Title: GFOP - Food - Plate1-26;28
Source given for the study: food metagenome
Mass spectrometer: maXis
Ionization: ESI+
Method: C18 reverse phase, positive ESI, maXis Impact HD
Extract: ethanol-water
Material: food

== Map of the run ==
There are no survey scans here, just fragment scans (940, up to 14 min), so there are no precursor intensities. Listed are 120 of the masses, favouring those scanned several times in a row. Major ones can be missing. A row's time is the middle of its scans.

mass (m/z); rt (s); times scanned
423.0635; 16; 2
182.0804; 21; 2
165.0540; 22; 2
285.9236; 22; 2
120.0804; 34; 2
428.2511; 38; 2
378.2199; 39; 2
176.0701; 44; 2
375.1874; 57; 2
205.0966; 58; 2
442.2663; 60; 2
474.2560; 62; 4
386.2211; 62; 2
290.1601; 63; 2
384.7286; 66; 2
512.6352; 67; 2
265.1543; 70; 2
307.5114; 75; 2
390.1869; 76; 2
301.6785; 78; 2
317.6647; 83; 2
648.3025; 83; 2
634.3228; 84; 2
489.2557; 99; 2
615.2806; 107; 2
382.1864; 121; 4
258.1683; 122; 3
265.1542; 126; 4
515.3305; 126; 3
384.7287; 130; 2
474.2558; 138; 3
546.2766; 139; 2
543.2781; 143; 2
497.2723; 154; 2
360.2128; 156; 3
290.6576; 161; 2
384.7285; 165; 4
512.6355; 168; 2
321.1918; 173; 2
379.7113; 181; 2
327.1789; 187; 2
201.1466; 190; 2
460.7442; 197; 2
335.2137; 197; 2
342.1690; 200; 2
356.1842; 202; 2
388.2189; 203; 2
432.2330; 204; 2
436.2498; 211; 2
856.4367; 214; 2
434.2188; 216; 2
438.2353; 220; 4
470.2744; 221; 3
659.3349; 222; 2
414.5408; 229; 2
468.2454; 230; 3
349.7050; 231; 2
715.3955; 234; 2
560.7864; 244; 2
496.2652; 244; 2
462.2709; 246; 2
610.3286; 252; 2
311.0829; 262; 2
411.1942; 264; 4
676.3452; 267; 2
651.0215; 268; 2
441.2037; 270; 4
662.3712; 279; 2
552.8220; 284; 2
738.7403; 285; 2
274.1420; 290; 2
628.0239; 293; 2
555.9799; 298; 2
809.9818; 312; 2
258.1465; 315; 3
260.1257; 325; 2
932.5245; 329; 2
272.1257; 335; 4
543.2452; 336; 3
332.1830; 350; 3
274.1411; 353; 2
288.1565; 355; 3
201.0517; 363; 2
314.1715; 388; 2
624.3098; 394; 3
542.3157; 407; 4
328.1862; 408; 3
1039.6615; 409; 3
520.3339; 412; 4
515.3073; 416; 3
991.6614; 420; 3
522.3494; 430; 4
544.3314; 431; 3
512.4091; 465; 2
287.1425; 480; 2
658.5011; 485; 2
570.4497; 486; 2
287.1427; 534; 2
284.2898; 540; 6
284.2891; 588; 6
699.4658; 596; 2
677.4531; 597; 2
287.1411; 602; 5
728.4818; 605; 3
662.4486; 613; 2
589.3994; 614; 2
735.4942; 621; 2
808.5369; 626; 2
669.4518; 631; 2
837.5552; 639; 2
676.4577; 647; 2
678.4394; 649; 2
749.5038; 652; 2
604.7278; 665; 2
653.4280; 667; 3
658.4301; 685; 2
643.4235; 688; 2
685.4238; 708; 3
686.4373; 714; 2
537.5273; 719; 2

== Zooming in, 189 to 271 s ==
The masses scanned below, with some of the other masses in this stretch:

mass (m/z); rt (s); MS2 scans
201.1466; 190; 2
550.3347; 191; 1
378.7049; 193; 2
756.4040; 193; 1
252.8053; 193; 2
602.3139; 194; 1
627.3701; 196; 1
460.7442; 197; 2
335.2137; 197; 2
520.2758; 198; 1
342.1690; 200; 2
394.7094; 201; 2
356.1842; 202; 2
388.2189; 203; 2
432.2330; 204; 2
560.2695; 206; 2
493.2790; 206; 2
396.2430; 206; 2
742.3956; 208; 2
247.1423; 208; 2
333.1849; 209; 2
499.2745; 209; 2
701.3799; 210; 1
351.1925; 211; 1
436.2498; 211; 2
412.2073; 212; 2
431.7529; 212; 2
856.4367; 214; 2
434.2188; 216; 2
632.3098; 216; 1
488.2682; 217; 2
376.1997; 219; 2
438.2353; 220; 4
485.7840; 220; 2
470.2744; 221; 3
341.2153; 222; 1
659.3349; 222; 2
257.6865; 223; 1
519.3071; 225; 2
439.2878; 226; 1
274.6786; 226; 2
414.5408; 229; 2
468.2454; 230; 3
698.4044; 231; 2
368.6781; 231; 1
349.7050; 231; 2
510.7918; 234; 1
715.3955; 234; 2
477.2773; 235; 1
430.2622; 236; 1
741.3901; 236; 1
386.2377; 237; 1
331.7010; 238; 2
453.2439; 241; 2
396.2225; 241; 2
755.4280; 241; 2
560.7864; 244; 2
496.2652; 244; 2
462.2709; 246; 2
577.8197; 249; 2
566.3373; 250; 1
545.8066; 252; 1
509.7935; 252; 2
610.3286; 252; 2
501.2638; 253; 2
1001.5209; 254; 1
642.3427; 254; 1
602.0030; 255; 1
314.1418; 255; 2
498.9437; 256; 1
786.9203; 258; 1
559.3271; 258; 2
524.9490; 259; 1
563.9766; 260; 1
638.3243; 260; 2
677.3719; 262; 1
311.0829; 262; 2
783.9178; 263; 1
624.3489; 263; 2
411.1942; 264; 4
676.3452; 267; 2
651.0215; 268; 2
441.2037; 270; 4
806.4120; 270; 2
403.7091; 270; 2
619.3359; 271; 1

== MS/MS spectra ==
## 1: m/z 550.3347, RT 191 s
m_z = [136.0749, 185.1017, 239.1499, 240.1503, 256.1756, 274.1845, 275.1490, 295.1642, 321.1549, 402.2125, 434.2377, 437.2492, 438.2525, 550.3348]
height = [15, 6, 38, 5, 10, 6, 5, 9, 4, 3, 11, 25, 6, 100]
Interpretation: Likely formula C26H43N7O6 ([M+H]+, ion C26H44N7O6+). Confidence 0.99. Likely class: Polypeptides.
Peak formulas, by exact mass:
  136.0749: C8H10NO+
  185.1017: C7H13N4O2+
  256.1756: C11H22N5O2+
  274.1845: C11H24N5O3+
  321.1549: C15H21N4O4+
  434.2377: C21H32N5O5+
  550.3348: C26H44N7O6+ (precursor)
Ranked candidates for C26H43N7O6 [M+H]+:
  CC(C)CC(NC(=O)C(Cc1ccc(O)cc1)NC(=O)C(CCCN=C(N)N)NC(=O)C(N)C(C)C)C(=O)O (25%)
  CCC(C)C(NC(=O)C(Cc1ccc(O)cc1)NC(=O)C(CCCNC(=N)N)NC(=O)C(N)C(C)C)C(=O)O (in silico) (9%)
  something else (66%)

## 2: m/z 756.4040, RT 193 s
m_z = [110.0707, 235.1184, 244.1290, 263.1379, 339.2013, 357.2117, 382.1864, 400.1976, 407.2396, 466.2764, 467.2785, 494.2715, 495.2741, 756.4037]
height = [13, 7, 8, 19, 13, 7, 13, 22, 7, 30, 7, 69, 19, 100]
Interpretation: Likely formula C36H53N9O9 ([M+H]+, ion C36H54N9O9+). Confidence 0.78.
Peak formulas, by exact mass:
  110.0707: C5H8N3+
  263.1379: C14H19N2O3+
  756.4037: C36H54N9O9+ (precursor)
Ranked candidates for C36H53N9O9 [M+H]+:
  CCC(C)C(NC(=O)C(CCCCN)NC(=O)C(N)CC(=O)O)C(=O)NC(Cc1cnc[nH]1)C(=O)N1CCCC1C(=O)NC(Cc1ccccc1)C(=O)O (35%)
  CC(C)CC(NC(=O)C(CCCCN)NC(=O)C(N)CC(=O)O)C(=O)NC(Cc1cnc[nH]1)C(=O)N1CCCC1C(=O)NC(Cc1ccccc1)C(=O)O (in silico) (3%)
  something else (62%)

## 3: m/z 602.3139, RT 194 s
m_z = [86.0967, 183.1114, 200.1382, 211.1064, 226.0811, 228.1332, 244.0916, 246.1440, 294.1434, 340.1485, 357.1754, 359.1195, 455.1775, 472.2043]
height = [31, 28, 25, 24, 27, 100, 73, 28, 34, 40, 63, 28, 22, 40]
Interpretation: Likely formula C25H43N7O10 ([M+H]+, ion C25H44N7O10+). Confidence 0.99.
Peak formulas, by exact mass:
  86.0967: C5H12N+
  183.1114: C9H15N2O2+
  200.1382: C9H18N3O2+
  211.1064: C10H15N2O3+
  228.1332: C10H18N3O3+
  340.1485: C15H22N3O6+
  359.1195: C13H19N4O8+
  455.1775: C19H27N4O9+

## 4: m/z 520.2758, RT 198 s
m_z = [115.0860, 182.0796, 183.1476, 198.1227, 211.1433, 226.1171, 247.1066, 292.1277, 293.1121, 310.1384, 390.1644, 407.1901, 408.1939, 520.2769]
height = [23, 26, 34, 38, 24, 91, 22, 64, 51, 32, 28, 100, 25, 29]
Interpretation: Likely formula C25H37N5O7 ([M+H]+, ion C25H38N5O7+). Confidence 1.00.
Peak formulas, by exact mass:
  115.0860: C5H11N2O+
  182.0796: C9H12NO3+
  183.1476: C10H19N2O+
  198.1227: C9H16N3O2+
  211.1433: C11H19N2O2+
  226.1171: C10H16N3O3+
  247.1066: C13H15N2O3+
  292.1277: C14H18N3O4+
  293.1121: C14H17N2O5+
  310.1384: C14H20N3O5+
  390.1644: C19H24N3O6+
  407.1901: C19H27N4O6+
  520.2769: C25H38N5O7+ (precursor)
Ranked candidates for C25H37N5O7 [M+H]+:
  CCC(C)C(N)C(=O)N1CCCC1C(=O)NC(CCC(N)=O)C(=O)NC(Cc1ccc(O)cc1)C(=O)O (in silico) (12%)
  CC(C)CC(N)C(=O)N1CCCC1C(=O)NC(CCC(N)=O)C(=O)NC(Cc1ccc(O)cc1)C(=O)O (in silico) (4%)
  something else (84%)

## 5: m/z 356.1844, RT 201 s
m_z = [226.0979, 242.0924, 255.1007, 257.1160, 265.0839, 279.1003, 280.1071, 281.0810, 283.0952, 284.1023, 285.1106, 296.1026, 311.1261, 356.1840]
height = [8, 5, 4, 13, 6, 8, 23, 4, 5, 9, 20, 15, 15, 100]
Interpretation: Composition C21H26NO4+; not identified further. Confidence 1.00.
Peak formulas, by exact mass:
  255.1007: C16H15O3+
  257.1160: C16H17O3+ (C5H9NO lost)
  279.1003: C18H15O3+
  283.0952: C17H15O4+ (C4H11N lost)
  285.1106: C17H17O4+ (C4H9N lost)
  311.1261: C19H19O4+ (C2H7N lost)
  356.1840: C21H26NO4+ (precursor)

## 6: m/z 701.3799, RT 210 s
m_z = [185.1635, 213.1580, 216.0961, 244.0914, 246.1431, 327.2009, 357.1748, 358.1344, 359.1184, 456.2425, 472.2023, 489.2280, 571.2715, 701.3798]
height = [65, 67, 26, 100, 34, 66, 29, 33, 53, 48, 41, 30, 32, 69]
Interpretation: Likely formula C30H52N8O11 ([M+H]+, ion C30H53N8O11+). Confidence 0.98. Likely class: Carboxylic acids and derivatives.
Peak formulas, by exact mass:
  185.1635: C10H21N2O+
  216.0961: C8H14N3O4+
  701.3798: C30H53N8O11+ (precursor)

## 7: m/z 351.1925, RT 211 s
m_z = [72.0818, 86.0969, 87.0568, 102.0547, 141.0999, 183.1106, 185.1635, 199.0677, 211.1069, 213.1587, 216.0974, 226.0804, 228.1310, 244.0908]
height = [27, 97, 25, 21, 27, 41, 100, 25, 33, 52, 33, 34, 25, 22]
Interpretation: Small ions: 102.0547 C4H8NO2+, 86.0969 C5H12N+, 72.0818 C4H10N+.

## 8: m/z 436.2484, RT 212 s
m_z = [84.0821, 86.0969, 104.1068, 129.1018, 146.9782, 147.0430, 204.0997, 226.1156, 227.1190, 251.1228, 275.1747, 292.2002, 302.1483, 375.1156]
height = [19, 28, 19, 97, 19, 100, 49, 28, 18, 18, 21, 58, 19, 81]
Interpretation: Small ions: 104.1068 C5H14NO+, 86.0969 C5H12N+.

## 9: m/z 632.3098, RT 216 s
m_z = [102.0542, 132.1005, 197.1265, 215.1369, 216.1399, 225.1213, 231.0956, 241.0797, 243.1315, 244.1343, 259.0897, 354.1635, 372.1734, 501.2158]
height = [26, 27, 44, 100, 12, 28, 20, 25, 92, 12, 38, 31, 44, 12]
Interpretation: Likely formula C27H45N5O12 ([M+H]+, ion C27H46N5O12+). Confidence 0.99. Likely class: Carboxylic acids and derivatives.
Peak formulas, by exact mass:
  102.0542: C4H8NO2+
  132.1005: C6H14NO2+
  231.0956: C9H15N2O5+
  501.2158: C21H33N4O10+

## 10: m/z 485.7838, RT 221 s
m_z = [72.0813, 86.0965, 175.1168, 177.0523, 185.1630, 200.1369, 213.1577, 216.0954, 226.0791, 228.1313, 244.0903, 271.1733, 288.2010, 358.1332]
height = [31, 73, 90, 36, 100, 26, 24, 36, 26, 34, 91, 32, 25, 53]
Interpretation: Small ions: 86.0965 C5H12N+, 72.0813 C4H10N+.

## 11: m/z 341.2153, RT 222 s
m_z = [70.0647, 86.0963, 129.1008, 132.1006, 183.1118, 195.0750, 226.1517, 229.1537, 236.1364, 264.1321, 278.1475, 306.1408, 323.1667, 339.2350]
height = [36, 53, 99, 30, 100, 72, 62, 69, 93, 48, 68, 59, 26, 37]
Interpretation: Likely formula C16H28N4O4 ([M+H]+, ion C16H29N4O4+). Confidence 0.96.
Peak formulas, by exact mass:
  70.0647: C4H8N+
  86.0963: C5H12N+
  129.1008: C6H13N2O+
  132.1006: C6H14NO2+
  183.1118: C9H15N2O2+
  195.0750: C9H11N2O3+
  229.1537: C11H21N2O3+
  236.1364: C12H18N3O2+
  264.1321: C13H18N3O3+
  278.1475: C14H20N3O3+

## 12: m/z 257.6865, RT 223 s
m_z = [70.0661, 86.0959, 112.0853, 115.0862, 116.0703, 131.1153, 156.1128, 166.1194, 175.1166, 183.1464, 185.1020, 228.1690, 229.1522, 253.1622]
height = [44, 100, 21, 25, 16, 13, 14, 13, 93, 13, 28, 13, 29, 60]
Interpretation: No annotation.

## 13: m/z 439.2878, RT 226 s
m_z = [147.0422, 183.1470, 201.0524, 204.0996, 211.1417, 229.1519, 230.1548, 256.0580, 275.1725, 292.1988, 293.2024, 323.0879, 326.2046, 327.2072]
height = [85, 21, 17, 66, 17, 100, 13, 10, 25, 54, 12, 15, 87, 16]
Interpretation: Likely formula C22H38N4O5 ([M+H]+, ion C22H39N4O5+). Confidence 0.98. Likely class: Polypeptides.
Peak formulas, by exact mass:
  183.1470: C10H19N2O+
  211.1417: C11H19N2O2+
  229.1519: C11H21N2O3+
  326.2046: C16H28N3O4+
Ranked candidates for C22H38N4O5 [M+H]+:
  CC(C)CC(N)C(=O)N1CCCC1C(=O)N1CCCC1C(=O)NC(CC(C)C)C(=O)O (5%)
  CCC(C)C(N)C(=O)N1CCCC1C(=O)N1CCCC1C(=O)NC(C(=O)O)C(C)CC (in silico) (4%)
  CCC(C)C(NC(=O)C1CCCN1C(=O)C1CCCN1C(=O)C(N)CC(C)C)C(=O)O (in silico) (3%)
  CCC(C)C(N)C(=O)N1CCCC1C(=O)N1CCCC1C(=O)NC(CC(C)C)C(=O)O (in silico) (3%)
  something else (85%)

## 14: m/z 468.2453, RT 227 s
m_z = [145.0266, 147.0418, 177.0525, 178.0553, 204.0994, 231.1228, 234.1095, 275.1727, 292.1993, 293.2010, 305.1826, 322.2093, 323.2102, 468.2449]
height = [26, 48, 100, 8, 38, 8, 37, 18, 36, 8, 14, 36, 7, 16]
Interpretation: Composition C26H34N3O5+; not identified further. Confidence 1.00. Likely class: Cinnamic acids and derivatives.
Peak formulas, by exact mass:
  204.0994: C12H14NO2+
  231.1228: C11H19O5+
  234.1095: C8H16N3O5+
  275.1727: C16H23N2O2+
  292.1993: C16H26N3O2+
  305.1826: C17H25N2O3+
  322.2093: C17H28N3O3+
  468.2449: C26H34N3O5+ (precursor)

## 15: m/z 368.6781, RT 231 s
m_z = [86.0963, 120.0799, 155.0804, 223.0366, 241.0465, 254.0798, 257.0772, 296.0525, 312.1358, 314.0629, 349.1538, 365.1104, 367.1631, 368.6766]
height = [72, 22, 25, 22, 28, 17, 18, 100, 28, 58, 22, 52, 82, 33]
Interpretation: Small ions: 86.0963 C5H12N+.

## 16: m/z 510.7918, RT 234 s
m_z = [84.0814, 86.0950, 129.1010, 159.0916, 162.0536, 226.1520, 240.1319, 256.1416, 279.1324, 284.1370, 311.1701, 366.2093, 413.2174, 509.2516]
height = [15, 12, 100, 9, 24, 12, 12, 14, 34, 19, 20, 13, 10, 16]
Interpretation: Small ions: 86.0950 C5H12N+, 84.0814 C5H10N+.

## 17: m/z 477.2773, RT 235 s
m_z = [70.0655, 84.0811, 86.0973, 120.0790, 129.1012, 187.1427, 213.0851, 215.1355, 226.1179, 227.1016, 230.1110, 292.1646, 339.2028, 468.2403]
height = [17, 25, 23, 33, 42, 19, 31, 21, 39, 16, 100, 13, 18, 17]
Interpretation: Small ions: 86.0973 C5H12N+, 84.0811 C5H10N+, 70.0655 C4H8N+.

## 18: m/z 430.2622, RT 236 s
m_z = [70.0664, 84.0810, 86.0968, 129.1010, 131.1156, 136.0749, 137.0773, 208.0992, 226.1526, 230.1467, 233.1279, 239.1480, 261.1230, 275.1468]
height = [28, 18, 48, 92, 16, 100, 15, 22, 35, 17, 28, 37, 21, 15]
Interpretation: Small ions: 86.0968 C5H12N+, 84.0810 C5H10N+.

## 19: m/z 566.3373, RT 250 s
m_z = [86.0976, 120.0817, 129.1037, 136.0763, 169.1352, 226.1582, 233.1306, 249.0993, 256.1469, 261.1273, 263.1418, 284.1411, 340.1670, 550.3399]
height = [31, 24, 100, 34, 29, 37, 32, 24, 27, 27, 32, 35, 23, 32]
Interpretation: Small ions: 136.0763 C8H10NO+.

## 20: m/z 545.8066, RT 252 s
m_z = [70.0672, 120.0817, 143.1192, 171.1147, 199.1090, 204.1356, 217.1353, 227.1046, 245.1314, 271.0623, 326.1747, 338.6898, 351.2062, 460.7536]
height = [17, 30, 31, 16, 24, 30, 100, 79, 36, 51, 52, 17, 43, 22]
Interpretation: Unknown.

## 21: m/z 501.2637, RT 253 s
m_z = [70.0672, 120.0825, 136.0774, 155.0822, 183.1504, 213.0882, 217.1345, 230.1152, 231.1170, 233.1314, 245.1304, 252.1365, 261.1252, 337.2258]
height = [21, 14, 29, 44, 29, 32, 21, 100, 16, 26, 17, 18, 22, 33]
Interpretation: Best ion formula, uncertain: C21H37N6O8+. The call may need more than this one scan. Confidence 0.55.
Peak formulas, by exact mass:
  155.0822: C7H11N2O2+
  213.0882: C10H9N6+
  217.1345: C13H17N2O+
  252.1365: C17H18NO+

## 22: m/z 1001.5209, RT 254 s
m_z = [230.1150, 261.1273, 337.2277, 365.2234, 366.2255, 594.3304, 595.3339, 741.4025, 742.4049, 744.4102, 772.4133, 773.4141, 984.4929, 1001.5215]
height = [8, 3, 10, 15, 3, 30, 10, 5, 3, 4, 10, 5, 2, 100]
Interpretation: Best ion formula, uncertain: C47H73N10O14+. The call may need more than this one scan. Confidence 0.50.
Peak formulas, by exact mass:
  984.4929: C47H70N9O14+ (NH3 lost)
  1001.5215: C47H73N10O14+ (precursor)
Ranked candidates for C47H72N10O14 [M+H]+:
  CC(C)CC(NC(=O)C(NC(=O)C1CCCN1C(=O)C(CCC(=O)O)NC(=O)C(CCC(N)=O)NC(=O)C(N)Cc1ccc(O)cc1)C(C)C)C(=O)NCC(=O)N1CCCC1C(=O)NC(C(=O)O)C(C)C (19%)
  something else (81%)

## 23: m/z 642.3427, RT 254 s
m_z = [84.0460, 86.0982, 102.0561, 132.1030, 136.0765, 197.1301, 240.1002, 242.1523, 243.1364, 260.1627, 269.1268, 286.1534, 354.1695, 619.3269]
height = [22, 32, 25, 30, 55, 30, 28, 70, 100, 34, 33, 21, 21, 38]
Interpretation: Ranked ion formulas (unconfirmed): C39H48NO7+ 0.09.

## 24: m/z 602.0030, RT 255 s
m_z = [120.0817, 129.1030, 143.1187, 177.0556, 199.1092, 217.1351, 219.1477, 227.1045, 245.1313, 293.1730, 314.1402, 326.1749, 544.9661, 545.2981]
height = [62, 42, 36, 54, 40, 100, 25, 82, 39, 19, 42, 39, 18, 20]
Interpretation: Small ions: 143.1187 C7H15N2O+, 129.1030 C6H13N2O+.

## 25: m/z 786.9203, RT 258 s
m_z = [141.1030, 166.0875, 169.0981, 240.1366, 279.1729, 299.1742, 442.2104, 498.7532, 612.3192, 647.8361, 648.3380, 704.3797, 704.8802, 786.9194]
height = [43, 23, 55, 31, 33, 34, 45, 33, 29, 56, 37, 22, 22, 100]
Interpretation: Small ions: 141.1030 C7H13N2O+.

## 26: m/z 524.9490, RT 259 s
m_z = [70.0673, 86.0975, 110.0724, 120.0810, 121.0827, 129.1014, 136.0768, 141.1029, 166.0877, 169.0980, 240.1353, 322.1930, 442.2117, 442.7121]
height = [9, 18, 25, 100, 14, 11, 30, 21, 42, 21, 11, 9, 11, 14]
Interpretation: Small ions: 141.1029 C7H13N2O+, 120.0810 C8H10N+, 86.0975 C5H12N+.

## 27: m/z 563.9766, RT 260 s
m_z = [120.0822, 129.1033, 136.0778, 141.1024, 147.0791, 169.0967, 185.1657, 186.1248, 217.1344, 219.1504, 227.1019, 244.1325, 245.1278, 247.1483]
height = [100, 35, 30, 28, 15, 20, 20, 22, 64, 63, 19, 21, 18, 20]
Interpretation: Unassigned.

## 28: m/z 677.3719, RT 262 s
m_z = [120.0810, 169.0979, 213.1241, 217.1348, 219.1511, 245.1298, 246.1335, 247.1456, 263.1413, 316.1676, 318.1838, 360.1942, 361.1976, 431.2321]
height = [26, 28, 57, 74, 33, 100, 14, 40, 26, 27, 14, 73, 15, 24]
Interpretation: Best ion formula, uncertain: C33H53N6O7S+. This scan alone may not settle the call. Confidence 0.54.
Peak formulas, by exact mass:
  120.0810: C8H10N+
  169.0979: C8H13N2O2+
  213.1241: C10H17N2O3+
  219.1511: C10H23N2OS+

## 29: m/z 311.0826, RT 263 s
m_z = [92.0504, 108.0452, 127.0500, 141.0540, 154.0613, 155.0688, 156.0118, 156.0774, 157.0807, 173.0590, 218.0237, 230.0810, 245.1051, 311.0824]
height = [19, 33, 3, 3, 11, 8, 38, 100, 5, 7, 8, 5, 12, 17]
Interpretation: [M+H]+ of C12H14N4O4S, probably Sulfadimethoxine, COc1cc(NS(=O)(=O)c2ccc(N)cc2)nc(OC)n1. Confidence 0.79.
Peak formulas, by exact mass:
  92.0504: C6H6N+ (*c1ccc(N)cc1)
  108.0452: C6H6NO+
  154.0613: C6H8N3O2+ (*Nc1cc(OC)nc(OC)n1)
  155.0688: C8H11O3+
  156.0118: C6H6NO2S+ (*S(=O)(=O)c1ccc(N)cc1)
  218.0237: C6H8N3O4S+ (*S(=O)(=O)Nc1cc(OC)nc(OC)n1)
  311.0824: C12H15N4O4S+ (precursor)
Ranked candidates for C12H14N4O4S [M+H]+:
  Sulfadimethoxine, COc1cc(NS(=O)(=O)c2ccc(N)cc2)nc(OC)n1 (79%)
  sulphamoprine, COc1cc(OC)nc(NS(=O)(=O)c2ccc(N)cc2)n1 (9%)
  Sulfadoxine, COc1ncnc(NS(=O)(=O)c2ccc(N)cc2)c1OC (5%)
  something else (7%)

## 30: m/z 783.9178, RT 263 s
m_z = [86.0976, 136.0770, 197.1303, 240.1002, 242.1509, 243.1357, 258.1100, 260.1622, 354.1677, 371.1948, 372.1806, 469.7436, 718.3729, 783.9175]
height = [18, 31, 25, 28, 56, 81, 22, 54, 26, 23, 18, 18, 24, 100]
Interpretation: Not annotated.

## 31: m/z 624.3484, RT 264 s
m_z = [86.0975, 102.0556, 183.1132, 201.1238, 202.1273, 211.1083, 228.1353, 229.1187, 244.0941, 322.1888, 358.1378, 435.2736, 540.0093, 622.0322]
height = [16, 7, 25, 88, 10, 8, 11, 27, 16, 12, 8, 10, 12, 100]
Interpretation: Small ions: 102.0556 C4H8NO2+, 86.0975 C5H12N+.

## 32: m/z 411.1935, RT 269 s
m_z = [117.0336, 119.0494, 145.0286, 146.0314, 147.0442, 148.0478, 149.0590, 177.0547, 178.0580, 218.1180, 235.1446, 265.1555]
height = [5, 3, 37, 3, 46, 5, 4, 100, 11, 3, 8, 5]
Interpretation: Tentatively COc1cc(C=CC(=O)NCCCCNC(=O)C=Cc2ccc(O)cc2)ccc1O (C23H26N2O5, [M+H]+). This scan alone may not settle the call. Confidence 0.57.
Peak formulas, by exact mass:
  117.0336: C8H5O+
  145.0286: C9H5O2+
  147.0442: C9H7O2+
  149.0590: C9H9O2+
  177.0547: C10H9O3+
  235.1446: C13H19N2O2+
Ranked candidates for C23H26N2O5 [M+H]+:
  COc1cc(C=CC(=O)NCCCCNC(=O)C=Cc2ccc(O)cc2)ccc1O (57%)
  Coumaroyl feruloylputrescine, COc1cc(C=CC(=O)N(CCCCN)C(=O)C=Cc2ccc(O)cc2)ccc1O (3%)
  something else (40%)

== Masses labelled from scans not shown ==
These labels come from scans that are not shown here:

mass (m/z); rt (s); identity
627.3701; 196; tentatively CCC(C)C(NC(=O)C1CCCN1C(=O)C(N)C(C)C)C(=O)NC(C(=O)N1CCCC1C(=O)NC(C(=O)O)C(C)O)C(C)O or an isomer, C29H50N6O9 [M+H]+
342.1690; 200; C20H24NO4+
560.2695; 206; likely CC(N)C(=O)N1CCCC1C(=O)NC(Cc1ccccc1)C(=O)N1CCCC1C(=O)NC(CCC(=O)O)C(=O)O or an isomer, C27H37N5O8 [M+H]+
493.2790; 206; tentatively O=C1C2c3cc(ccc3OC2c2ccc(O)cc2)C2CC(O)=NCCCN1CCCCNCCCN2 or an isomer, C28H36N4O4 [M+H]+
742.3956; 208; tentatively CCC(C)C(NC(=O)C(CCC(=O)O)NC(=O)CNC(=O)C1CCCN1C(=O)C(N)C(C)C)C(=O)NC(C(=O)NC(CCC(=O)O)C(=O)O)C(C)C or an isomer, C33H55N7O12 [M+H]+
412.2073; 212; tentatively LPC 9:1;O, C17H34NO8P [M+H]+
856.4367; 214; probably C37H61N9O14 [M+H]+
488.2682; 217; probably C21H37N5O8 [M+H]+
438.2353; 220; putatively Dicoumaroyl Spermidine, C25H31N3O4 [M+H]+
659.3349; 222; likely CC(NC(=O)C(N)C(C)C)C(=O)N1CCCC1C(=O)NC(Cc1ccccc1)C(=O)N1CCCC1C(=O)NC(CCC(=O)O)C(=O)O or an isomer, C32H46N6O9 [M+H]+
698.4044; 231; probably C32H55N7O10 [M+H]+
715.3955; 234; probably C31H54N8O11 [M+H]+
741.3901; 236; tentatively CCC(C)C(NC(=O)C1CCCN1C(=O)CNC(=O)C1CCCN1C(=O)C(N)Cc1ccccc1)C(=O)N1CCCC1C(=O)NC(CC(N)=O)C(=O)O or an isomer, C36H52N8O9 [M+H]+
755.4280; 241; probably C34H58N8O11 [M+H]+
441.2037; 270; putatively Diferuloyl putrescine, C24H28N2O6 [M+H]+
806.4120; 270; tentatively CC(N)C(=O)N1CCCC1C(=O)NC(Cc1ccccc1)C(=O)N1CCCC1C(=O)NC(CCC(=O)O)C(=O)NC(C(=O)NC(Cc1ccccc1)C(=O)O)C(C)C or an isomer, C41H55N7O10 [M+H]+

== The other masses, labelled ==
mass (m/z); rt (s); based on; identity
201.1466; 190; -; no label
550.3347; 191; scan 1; probably C26H43N7O6 [M+H]+
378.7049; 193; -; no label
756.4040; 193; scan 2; probably C36H53N9O9 [M+H]+
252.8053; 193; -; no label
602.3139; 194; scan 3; probably C25H43N7O10 [M+H]+
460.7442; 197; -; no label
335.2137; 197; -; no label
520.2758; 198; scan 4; probably C25H37N5O7 [M+H]+
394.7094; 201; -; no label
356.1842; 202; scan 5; C21H26NO4+
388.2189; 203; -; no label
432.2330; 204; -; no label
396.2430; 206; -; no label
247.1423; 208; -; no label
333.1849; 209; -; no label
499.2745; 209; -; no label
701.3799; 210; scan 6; probably C30H52N8O11 [M+H]+
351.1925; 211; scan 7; no label
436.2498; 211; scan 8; no label
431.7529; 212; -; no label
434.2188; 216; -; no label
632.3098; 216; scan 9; probably C27H45N5O12 [M+H]+
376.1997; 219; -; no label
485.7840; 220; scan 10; no label
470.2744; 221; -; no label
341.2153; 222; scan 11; probably C16H28N4O4 [M+H]+
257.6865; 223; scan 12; no label
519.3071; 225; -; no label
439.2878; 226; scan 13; probably C22H38N4O5 [M+H]+
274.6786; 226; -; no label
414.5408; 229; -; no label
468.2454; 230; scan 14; C26H34N3O5+
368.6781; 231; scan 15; no label
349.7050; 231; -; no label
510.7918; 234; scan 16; no label
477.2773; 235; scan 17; no label
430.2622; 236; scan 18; no label
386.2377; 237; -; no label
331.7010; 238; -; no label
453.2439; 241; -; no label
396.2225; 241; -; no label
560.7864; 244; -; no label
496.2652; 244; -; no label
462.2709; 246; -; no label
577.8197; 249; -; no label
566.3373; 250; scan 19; no label
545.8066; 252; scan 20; no label
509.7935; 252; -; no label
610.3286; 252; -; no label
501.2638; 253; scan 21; tentatively C21H37N6O8+
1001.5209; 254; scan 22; tentatively C47H73N10O14+
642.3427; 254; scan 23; no label
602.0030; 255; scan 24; no label
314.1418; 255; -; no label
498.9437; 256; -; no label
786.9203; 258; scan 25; no label
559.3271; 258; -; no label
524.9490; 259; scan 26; no label
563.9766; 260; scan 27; no label
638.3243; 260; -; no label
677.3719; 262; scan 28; tentatively C33H53N6O7S+
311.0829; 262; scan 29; likely Sulfadimethoxine, C12H14N4O4S [M+H]+, often an added standard
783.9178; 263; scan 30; no label
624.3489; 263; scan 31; no label
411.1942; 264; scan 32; tentatively COc1cc(C=CC(=O)NCCCCNC(=O)C=Cc2ccc(O)cc2)ccc1O, C23H26N2O5 [M+H]+
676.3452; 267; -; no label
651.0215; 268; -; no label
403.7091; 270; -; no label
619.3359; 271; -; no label